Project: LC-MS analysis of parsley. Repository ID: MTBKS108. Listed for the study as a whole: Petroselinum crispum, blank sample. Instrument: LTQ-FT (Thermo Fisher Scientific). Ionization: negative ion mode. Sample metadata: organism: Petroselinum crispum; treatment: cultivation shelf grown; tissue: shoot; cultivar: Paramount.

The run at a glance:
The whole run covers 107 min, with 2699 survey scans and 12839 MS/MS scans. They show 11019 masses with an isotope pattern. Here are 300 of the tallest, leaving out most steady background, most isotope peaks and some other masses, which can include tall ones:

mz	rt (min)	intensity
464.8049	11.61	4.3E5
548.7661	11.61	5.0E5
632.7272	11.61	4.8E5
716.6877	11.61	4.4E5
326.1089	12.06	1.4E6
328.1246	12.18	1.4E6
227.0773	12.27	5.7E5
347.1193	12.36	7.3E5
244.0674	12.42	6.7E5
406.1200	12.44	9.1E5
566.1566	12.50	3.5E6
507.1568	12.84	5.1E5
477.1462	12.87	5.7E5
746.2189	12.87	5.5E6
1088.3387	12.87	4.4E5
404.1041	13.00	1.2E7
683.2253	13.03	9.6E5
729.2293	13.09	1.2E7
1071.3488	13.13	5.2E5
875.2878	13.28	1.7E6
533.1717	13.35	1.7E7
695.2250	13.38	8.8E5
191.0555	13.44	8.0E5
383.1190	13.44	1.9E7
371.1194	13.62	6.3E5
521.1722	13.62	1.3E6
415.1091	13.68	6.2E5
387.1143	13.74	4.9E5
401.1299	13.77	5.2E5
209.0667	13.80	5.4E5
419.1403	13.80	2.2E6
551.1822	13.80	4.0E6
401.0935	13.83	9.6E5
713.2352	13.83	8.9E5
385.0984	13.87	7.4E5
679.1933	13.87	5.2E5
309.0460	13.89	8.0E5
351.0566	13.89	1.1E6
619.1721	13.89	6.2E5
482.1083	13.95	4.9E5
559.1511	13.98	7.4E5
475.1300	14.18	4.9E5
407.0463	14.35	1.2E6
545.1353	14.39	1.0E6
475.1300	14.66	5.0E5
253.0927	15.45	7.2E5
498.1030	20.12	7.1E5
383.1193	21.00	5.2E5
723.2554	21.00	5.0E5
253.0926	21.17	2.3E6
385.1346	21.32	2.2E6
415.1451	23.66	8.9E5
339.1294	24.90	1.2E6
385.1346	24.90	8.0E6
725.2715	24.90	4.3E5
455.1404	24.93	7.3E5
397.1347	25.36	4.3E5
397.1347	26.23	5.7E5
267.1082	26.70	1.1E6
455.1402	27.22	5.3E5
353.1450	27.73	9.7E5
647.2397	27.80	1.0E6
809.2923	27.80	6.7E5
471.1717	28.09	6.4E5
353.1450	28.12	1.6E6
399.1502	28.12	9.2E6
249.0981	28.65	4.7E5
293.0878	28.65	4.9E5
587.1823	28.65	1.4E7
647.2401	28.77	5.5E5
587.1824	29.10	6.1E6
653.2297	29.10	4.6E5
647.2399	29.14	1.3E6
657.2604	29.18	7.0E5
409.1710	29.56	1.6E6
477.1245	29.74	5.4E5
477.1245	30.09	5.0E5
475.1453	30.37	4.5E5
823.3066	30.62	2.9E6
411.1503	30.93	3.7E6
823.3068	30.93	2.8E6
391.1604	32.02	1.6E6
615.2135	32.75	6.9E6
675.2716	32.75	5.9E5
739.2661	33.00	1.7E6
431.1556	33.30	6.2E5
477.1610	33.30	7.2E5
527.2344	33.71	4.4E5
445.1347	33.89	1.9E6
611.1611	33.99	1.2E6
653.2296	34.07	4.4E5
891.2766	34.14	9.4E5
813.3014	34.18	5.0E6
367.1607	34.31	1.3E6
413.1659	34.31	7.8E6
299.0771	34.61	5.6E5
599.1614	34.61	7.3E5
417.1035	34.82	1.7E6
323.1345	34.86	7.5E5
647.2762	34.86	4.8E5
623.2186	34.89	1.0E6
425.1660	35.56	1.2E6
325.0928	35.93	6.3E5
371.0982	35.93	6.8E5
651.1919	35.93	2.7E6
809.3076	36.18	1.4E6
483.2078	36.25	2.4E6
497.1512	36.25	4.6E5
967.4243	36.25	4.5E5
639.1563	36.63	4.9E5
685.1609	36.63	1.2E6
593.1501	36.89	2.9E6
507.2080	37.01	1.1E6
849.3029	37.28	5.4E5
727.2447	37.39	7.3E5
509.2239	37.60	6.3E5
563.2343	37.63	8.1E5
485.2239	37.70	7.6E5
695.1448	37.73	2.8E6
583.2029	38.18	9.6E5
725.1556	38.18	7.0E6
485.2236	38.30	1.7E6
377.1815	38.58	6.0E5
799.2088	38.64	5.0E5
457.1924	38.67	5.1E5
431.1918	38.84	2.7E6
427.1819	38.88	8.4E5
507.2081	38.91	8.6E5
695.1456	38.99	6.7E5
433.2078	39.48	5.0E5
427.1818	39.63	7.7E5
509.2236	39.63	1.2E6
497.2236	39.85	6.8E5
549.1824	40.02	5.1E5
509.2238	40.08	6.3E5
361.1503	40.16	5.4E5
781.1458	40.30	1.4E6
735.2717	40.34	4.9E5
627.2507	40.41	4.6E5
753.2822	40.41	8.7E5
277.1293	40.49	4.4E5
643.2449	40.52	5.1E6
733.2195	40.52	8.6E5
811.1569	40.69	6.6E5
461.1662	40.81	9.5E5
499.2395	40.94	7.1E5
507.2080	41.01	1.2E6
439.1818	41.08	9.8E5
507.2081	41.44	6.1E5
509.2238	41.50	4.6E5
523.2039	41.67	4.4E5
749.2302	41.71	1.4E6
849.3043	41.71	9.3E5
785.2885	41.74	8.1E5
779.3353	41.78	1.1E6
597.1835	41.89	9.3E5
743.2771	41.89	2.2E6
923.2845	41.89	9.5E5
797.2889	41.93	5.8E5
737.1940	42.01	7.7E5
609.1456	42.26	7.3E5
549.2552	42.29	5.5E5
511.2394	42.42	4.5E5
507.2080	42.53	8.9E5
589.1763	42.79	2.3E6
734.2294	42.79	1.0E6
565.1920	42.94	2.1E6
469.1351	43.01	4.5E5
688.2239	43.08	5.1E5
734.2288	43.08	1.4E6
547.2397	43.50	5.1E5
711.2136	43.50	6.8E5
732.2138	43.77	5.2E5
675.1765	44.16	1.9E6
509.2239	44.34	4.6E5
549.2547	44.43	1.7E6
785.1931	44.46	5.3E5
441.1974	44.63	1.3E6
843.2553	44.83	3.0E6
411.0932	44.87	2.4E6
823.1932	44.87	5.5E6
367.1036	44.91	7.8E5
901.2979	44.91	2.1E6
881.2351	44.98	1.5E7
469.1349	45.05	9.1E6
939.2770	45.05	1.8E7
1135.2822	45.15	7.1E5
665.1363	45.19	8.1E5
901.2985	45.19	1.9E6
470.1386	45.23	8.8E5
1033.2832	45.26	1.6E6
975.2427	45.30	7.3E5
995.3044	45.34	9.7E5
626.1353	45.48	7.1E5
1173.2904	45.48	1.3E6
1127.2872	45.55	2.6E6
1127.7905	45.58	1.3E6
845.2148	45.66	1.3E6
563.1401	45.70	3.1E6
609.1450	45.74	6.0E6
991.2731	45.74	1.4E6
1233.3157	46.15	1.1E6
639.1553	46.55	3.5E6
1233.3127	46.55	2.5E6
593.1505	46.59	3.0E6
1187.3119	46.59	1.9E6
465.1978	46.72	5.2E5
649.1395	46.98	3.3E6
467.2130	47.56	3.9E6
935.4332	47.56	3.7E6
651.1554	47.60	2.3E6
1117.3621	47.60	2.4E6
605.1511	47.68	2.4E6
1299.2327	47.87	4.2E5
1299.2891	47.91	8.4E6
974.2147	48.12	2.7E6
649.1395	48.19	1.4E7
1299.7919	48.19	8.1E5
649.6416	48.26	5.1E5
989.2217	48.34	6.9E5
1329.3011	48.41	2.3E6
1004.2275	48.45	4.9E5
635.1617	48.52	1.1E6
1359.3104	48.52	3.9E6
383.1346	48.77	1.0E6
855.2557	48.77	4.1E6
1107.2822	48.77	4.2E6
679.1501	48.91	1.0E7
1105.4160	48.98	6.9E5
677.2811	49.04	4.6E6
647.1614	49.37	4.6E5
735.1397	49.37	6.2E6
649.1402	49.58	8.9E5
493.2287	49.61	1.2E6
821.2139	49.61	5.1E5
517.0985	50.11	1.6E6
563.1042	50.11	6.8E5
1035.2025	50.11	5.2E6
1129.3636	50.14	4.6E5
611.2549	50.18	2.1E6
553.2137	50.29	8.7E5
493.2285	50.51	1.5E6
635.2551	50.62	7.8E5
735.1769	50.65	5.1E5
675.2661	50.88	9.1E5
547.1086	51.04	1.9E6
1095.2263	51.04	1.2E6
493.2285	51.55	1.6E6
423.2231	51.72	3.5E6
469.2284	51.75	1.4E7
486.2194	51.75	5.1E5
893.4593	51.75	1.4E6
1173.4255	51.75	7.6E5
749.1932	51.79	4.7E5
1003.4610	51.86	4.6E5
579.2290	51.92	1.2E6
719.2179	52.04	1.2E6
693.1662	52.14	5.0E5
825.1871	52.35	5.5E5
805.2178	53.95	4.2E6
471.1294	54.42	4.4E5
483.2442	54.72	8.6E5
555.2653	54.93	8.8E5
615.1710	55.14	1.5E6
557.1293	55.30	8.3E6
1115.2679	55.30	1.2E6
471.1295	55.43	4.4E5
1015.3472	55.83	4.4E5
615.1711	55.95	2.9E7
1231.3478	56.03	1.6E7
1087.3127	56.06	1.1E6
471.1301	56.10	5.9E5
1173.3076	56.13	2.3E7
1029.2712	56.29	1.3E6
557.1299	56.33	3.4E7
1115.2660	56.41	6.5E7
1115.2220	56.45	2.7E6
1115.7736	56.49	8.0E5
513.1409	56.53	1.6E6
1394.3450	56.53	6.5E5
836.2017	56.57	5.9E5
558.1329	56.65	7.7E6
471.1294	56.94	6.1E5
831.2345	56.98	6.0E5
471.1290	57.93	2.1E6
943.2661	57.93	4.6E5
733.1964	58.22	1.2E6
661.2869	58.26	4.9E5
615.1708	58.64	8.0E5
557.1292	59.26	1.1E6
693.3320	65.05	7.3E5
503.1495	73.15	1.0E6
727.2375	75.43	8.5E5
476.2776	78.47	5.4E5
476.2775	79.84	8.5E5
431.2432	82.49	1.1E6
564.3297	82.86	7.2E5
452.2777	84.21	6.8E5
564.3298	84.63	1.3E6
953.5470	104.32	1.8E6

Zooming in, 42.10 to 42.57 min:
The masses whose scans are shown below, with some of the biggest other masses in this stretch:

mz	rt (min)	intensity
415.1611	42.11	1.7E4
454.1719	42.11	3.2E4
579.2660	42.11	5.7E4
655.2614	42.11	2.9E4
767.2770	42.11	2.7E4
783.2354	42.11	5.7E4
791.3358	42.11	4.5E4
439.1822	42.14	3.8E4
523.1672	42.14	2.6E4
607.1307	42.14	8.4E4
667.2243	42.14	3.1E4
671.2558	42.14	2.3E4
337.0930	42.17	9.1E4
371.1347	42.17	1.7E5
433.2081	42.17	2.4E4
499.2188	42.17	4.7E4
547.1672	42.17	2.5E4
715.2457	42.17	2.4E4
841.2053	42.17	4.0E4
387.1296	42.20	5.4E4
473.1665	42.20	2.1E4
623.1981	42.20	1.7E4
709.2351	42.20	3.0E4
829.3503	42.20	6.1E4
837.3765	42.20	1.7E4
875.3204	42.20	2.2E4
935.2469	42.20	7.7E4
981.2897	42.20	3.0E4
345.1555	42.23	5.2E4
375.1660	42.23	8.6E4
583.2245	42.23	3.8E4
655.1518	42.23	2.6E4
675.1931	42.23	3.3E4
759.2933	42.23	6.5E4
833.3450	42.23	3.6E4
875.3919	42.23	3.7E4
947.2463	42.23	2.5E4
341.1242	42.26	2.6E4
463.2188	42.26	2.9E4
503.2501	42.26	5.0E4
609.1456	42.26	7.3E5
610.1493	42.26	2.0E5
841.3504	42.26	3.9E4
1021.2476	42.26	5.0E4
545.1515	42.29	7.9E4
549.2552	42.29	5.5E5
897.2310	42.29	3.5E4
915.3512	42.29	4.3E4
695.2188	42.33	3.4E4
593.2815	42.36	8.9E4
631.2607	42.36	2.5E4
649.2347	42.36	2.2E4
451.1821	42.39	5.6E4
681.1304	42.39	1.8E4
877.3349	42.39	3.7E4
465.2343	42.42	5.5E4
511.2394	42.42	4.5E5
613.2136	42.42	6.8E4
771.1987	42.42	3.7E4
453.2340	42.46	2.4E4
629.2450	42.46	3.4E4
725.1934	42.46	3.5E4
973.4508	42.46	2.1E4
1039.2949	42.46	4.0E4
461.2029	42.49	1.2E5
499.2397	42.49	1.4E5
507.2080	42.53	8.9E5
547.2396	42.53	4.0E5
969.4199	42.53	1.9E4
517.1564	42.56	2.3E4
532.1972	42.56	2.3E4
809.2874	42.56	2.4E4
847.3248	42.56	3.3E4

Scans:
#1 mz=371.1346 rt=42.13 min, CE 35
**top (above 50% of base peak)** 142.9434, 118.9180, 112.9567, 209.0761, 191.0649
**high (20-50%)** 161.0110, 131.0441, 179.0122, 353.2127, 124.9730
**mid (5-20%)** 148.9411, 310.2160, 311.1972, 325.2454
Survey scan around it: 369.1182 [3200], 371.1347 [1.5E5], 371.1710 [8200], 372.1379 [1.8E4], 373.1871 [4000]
Best ion formula, uncertain: C17H23O9-. Much of the strong signal is not assigned to this ion.

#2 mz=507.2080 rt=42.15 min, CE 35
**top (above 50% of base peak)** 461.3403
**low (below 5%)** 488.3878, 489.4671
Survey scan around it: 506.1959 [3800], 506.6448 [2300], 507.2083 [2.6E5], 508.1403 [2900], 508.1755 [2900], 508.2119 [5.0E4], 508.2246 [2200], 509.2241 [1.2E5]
Composition C22H35O13-; not identified further. This scan alone may not settle the call. Much of the strong signal is not assigned to this ion.

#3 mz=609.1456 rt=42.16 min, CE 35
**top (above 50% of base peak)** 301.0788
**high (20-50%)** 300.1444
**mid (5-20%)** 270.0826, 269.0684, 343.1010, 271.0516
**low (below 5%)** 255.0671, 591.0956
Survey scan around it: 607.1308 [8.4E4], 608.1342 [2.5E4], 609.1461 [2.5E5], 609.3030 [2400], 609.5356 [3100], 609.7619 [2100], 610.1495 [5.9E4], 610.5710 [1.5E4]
Best ion formula, uncertain: C27H29O16-.
Assigned peaks: m/z 301.0788 C9H17O11- | m/z 255.0671 C15H11O4-

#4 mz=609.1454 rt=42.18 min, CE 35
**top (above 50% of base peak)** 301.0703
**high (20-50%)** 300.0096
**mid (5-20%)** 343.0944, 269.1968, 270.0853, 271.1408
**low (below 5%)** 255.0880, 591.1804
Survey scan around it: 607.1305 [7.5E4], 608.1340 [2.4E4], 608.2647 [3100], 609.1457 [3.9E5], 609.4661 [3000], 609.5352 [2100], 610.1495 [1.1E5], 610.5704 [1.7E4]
Best ion formula, uncertain: C27H29O16-. This scan alone may not settle the call.

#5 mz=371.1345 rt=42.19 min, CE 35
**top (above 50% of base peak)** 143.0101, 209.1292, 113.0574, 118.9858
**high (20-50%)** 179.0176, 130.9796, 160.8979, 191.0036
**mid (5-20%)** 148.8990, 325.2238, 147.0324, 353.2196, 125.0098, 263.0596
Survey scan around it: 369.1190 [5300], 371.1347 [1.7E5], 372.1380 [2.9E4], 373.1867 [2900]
Best ion formula, uncertain: C17H23O9-. Much of the strong signal is not assigned to this ion.

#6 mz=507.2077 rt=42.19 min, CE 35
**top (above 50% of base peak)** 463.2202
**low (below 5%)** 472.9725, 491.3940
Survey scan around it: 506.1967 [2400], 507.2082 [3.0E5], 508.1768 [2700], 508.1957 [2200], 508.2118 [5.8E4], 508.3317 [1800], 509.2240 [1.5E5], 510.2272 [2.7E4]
Best ion formula, uncertain: C22H35O13-.
Assigned peaks: m/z 463.2202 C21H35O11- (CO2 lost)

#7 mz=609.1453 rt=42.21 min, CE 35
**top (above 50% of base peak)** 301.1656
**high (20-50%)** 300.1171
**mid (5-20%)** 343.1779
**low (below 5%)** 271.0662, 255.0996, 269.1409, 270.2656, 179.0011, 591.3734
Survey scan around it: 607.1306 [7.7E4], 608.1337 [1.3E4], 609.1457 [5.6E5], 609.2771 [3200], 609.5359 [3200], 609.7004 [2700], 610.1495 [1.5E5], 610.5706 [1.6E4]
Best ion formula, uncertain: C27H29O16-.

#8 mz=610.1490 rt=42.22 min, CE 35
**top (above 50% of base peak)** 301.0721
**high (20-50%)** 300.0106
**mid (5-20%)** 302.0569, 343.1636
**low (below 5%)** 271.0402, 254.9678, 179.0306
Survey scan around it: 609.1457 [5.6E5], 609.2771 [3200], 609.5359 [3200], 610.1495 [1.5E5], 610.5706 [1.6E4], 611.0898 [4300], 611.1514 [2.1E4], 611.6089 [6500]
Best ion formula, uncertain: C27H29O16-. The selected precursor is its M+1 isotope peak.

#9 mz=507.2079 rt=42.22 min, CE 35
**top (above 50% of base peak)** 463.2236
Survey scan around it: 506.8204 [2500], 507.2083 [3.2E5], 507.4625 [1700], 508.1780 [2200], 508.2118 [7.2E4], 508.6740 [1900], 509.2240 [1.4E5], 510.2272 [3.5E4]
Composition C22H35O13-; not identified further. This scan alone may not settle the call.

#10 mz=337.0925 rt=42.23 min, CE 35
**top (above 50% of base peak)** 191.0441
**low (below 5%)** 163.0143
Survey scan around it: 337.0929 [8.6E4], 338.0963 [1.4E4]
Best ion formula, uncertain: C16H17O8-. This scan alone may not settle the call. Much of the strong signal is not assigned to this ion.

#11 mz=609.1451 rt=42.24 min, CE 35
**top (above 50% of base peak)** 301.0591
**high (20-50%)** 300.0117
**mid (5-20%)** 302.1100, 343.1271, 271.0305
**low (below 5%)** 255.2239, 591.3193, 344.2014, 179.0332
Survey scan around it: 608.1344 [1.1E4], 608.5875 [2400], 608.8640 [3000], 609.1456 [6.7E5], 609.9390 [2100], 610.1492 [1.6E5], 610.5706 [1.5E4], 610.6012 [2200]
Best ion formula, uncertain: C27H29O16-. This scan alone may not settle the call.

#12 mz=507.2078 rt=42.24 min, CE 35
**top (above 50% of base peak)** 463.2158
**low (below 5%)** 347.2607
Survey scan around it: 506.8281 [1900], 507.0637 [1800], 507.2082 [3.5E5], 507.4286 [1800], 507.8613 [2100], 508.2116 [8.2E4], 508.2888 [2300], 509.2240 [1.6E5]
Best ion formula, uncertain: C35H27N2O2-.

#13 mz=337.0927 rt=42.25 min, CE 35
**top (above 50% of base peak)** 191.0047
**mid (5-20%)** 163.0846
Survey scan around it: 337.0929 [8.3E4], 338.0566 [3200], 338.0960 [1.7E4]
Best ion formula, uncertain: C16H17O8-. This scan alone may not settle the call. Much of the strong signal is not assigned to this ion.

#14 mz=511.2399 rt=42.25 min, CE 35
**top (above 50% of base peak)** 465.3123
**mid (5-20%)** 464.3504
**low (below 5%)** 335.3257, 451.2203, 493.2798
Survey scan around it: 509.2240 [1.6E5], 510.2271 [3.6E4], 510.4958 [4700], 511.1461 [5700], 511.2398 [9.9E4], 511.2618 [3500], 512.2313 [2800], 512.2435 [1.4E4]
Composition C22H39O13-; not identified further. This scan alone may not settle the call. Much of the strong signal is not assigned to this ion.

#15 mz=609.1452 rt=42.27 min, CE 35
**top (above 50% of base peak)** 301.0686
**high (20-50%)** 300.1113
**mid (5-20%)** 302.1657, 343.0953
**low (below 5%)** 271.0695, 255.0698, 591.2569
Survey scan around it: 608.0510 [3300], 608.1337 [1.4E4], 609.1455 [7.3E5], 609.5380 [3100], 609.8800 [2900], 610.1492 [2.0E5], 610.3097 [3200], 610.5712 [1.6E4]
Best ion formula, uncertain: C27H29O16-. This scan alone may not settle the call.

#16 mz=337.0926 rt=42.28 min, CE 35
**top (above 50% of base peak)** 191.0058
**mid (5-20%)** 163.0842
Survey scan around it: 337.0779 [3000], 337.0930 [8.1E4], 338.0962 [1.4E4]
Composition C16H17O8-; not identified further. This scan alone may not settle the call. Much of the strong signal is not assigned to this ion.

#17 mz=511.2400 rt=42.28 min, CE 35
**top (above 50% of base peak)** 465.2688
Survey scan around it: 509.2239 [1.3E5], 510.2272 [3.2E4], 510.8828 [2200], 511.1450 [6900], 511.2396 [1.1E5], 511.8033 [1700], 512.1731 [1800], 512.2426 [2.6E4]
Composition C22H39O13-; not identified further. This scan alone may not settle the call. Much of the strong signal is not assigned to this ion.

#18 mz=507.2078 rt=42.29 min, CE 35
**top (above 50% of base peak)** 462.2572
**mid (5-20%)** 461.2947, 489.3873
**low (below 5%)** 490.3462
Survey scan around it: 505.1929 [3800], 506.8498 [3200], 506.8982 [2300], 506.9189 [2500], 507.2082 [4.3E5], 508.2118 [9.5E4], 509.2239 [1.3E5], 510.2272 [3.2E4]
Composition C22H35O13-; not identified further. This scan alone may not settle the call. Much of the strong signal is not assigned to this ion.

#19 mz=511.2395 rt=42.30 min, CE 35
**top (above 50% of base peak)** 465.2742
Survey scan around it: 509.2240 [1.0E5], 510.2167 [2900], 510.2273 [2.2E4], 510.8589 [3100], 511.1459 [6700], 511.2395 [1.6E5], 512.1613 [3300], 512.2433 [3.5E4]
Composition C22H39O13-; not identified further. This scan alone may not settle the call. Much of the strong signal is not assigned to this ion.

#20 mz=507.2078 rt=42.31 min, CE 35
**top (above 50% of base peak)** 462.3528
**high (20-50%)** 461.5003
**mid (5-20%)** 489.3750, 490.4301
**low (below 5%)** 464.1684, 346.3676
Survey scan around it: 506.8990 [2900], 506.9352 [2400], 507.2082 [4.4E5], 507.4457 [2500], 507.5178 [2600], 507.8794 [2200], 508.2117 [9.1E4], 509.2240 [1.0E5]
Composition C22H35O13-; not identified further. This scan alone may not settle the call. Much of the strong signal is not assigned to this ion.

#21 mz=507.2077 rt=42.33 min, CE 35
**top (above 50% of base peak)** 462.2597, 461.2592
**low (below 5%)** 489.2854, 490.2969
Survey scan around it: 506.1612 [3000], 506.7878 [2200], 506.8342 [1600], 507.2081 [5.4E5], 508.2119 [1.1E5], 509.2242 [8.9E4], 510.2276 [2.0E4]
Composition C22H35O13-; not identified further. This scan alone may not settle the call. Much of the strong signal is not assigned to this ion.

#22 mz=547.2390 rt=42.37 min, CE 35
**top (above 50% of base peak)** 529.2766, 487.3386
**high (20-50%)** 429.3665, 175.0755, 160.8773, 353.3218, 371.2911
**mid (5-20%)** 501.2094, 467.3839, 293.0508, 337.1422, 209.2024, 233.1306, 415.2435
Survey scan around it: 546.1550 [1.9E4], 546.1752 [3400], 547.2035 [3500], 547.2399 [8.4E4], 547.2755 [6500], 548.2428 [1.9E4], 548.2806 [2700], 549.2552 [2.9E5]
Best ion formula, uncertain: C25H39O13-. This scan alone may not settle the call. Much of the strong signal is not assigned to this ion.

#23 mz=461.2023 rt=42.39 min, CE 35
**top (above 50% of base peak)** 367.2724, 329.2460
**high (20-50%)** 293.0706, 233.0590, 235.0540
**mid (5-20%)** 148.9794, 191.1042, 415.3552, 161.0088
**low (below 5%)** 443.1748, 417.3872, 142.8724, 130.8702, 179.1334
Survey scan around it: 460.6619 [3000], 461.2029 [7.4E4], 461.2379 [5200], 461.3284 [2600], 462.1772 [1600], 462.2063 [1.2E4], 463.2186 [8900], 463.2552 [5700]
Best ion formula, uncertain: C21H33O11-. Another ion of the same compound would help confirm this. Much of the strong signal is not assigned to this ion.

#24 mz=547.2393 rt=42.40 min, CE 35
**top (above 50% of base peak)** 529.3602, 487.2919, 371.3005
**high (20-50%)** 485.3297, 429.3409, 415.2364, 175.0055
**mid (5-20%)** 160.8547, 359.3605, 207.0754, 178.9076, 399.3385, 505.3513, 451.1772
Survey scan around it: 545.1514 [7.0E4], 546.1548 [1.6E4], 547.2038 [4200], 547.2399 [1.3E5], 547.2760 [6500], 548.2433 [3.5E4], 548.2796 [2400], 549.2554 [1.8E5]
Best ion formula, uncertain: C25H39O13-. Much of the strong signal is not assigned to this ion.

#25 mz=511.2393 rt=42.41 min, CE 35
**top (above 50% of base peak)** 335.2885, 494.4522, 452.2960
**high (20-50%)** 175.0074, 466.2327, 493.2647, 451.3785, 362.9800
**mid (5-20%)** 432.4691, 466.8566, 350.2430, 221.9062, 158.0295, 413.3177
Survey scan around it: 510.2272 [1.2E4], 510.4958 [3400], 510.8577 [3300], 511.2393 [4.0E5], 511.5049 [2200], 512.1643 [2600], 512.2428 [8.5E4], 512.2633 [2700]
Best ion formula, uncertain: C22H39O13-. This scan alone may not settle the call. Much of the strong signal is not assigned to this ion.

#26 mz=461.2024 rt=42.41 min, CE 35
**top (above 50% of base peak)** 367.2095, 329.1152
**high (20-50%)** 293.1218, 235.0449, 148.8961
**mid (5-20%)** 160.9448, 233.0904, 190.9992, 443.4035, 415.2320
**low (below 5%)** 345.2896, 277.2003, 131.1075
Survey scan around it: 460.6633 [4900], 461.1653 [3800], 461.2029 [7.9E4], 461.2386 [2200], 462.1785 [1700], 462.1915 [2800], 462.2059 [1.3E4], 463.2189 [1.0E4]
Best ion formula, uncertain: C21H33O11-. Another ion of the same compound would help confirm this.

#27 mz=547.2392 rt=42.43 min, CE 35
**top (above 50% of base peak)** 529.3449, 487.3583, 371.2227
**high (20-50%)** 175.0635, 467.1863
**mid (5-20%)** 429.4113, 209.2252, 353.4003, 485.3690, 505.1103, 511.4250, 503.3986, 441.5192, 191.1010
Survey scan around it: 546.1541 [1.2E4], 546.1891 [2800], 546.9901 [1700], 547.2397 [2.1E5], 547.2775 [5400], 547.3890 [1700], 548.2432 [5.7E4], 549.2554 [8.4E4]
Best ion formula, uncertain: C25H39O13-. This scan alone may not settle the call. Much of the strong signal is not assigned to this ion.

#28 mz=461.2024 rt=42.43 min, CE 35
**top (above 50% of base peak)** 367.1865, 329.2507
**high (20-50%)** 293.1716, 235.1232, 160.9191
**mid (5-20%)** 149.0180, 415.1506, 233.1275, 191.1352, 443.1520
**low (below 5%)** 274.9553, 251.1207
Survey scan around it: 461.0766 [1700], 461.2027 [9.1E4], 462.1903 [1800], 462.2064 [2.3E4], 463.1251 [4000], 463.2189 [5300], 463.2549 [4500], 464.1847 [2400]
Best ion formula, uncertain: C21H33O11-. Another ion of the same compound would help confirm this. Much of the strong signal is not assigned to this ion.

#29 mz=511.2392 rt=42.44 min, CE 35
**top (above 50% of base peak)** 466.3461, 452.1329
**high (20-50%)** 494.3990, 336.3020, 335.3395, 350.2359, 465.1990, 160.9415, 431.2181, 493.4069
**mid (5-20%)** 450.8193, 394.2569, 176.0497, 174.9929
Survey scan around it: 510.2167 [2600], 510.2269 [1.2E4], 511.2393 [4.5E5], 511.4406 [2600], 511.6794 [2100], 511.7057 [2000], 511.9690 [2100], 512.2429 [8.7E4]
Best ion formula, uncertain: C22H39O13-. This scan alone may not settle the call. Much of the strong signal is not assigned to this ion.

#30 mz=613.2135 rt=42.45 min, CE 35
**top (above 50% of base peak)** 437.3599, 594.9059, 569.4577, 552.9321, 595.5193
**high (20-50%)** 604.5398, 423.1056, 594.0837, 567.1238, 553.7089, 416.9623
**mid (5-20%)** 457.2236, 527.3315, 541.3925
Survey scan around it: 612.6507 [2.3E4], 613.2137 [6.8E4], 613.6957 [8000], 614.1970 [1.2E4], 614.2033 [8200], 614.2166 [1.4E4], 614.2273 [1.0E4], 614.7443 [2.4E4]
Best ion formula, uncertain: C28H37O15-. Much of the strong signal is not assigned to this ion.

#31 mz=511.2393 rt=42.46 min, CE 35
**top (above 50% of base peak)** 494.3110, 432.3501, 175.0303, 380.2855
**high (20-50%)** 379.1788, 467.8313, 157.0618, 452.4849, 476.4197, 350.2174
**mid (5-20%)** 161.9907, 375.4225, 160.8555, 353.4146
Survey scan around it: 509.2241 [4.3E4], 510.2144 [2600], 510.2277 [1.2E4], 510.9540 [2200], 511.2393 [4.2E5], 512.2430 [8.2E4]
Best ion formula, uncertain: C22H39O13-. This scan alone may not settle the call. Much of the strong signal is not assigned to this ion.

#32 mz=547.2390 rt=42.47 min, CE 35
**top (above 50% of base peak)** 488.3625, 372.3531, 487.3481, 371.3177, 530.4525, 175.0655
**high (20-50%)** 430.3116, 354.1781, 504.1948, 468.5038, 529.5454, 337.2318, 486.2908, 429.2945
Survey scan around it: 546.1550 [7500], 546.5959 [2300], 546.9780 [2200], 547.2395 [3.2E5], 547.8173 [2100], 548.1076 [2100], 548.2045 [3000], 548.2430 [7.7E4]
Best ion formula, uncertain: C25H39O13-. This scan alone may not settle the call. Much of the strong signal is not assigned to this ion.

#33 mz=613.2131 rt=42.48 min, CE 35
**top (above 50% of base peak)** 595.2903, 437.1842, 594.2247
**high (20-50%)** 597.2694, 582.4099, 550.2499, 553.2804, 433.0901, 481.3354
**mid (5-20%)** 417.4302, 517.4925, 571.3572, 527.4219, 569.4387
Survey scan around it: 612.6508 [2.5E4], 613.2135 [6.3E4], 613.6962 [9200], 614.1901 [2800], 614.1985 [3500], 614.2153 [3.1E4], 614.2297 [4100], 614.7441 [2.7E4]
Best ion formula, uncertain: C28H37O15-. Much of the strong signal is not assigned to this ion.

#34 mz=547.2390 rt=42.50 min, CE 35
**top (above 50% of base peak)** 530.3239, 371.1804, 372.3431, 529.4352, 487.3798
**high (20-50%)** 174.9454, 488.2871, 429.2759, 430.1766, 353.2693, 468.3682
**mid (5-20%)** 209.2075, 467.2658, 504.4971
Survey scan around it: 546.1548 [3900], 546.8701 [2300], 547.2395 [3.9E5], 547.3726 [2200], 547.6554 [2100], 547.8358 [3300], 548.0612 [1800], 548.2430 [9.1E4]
Best ion formula, uncertain: C25H39O13-. This scan alone may not settle the call. Much of the strong signal is not assigned to this ion.

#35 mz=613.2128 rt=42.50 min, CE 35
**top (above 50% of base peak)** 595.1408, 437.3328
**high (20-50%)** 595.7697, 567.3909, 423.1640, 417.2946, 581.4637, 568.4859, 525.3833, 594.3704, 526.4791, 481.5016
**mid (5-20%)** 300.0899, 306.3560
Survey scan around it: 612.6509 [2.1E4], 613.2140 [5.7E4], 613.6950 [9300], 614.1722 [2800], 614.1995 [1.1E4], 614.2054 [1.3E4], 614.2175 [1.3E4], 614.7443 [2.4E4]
Best ion formula, uncertain: C28H37O15-. Much of the strong signal is not assigned to this ion.

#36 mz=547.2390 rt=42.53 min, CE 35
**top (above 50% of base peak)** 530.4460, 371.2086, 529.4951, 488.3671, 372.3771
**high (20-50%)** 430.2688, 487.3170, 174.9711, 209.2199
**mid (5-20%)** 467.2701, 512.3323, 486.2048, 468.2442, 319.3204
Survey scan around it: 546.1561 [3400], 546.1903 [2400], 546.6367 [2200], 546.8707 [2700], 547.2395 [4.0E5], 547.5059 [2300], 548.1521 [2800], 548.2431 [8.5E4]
Best ion formula, uncertain: C25H39O13-. This scan alone may not settle the call. Much of the strong signal is not assigned to this ion.

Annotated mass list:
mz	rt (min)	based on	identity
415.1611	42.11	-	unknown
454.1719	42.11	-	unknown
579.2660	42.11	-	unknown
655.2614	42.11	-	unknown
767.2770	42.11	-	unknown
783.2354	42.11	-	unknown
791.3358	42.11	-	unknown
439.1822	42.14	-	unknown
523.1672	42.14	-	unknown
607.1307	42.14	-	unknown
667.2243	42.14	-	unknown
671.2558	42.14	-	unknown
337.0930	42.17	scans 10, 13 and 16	tentatively C16H17O8- (the spectrum may be mixed)
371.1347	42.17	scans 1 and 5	tentatively C17H23O9- (the spectrum may be mixed)
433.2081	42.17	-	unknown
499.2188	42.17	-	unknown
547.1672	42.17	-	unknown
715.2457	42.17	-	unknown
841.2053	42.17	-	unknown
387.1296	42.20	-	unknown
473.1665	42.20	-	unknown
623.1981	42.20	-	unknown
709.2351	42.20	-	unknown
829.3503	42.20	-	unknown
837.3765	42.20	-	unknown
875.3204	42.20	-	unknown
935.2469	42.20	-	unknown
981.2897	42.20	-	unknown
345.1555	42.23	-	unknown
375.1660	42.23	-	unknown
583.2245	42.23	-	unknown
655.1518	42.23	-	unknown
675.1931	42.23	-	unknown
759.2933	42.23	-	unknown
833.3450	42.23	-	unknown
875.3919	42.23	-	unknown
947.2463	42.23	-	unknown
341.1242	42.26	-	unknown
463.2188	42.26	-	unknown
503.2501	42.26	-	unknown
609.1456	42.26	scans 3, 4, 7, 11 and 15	tentatively C27H29O16-
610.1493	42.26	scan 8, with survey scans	probably an isotope peak of 609.1456
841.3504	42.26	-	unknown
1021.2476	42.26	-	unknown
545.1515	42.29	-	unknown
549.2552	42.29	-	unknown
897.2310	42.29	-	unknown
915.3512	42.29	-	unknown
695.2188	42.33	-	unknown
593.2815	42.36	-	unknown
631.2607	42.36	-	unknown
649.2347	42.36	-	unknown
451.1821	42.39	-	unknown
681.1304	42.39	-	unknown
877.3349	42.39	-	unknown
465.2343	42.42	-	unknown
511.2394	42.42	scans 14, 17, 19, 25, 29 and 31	probably C22H39O13- (the spectrum may be mixed)
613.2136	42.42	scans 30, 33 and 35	tentatively C28H37O15- (the spectrum may be mixed)
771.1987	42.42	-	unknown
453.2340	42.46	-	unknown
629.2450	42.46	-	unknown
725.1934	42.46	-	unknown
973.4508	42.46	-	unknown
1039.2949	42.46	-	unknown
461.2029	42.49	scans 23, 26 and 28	tentatively C21H33O11- (the spectrum may be mixed)
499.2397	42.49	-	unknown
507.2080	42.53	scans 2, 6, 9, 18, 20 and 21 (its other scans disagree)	probably C22H35O13- (the spectrum may be mixed)
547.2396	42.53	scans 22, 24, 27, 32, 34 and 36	tentatively C25H39O13- (the spectrum may be mixed)
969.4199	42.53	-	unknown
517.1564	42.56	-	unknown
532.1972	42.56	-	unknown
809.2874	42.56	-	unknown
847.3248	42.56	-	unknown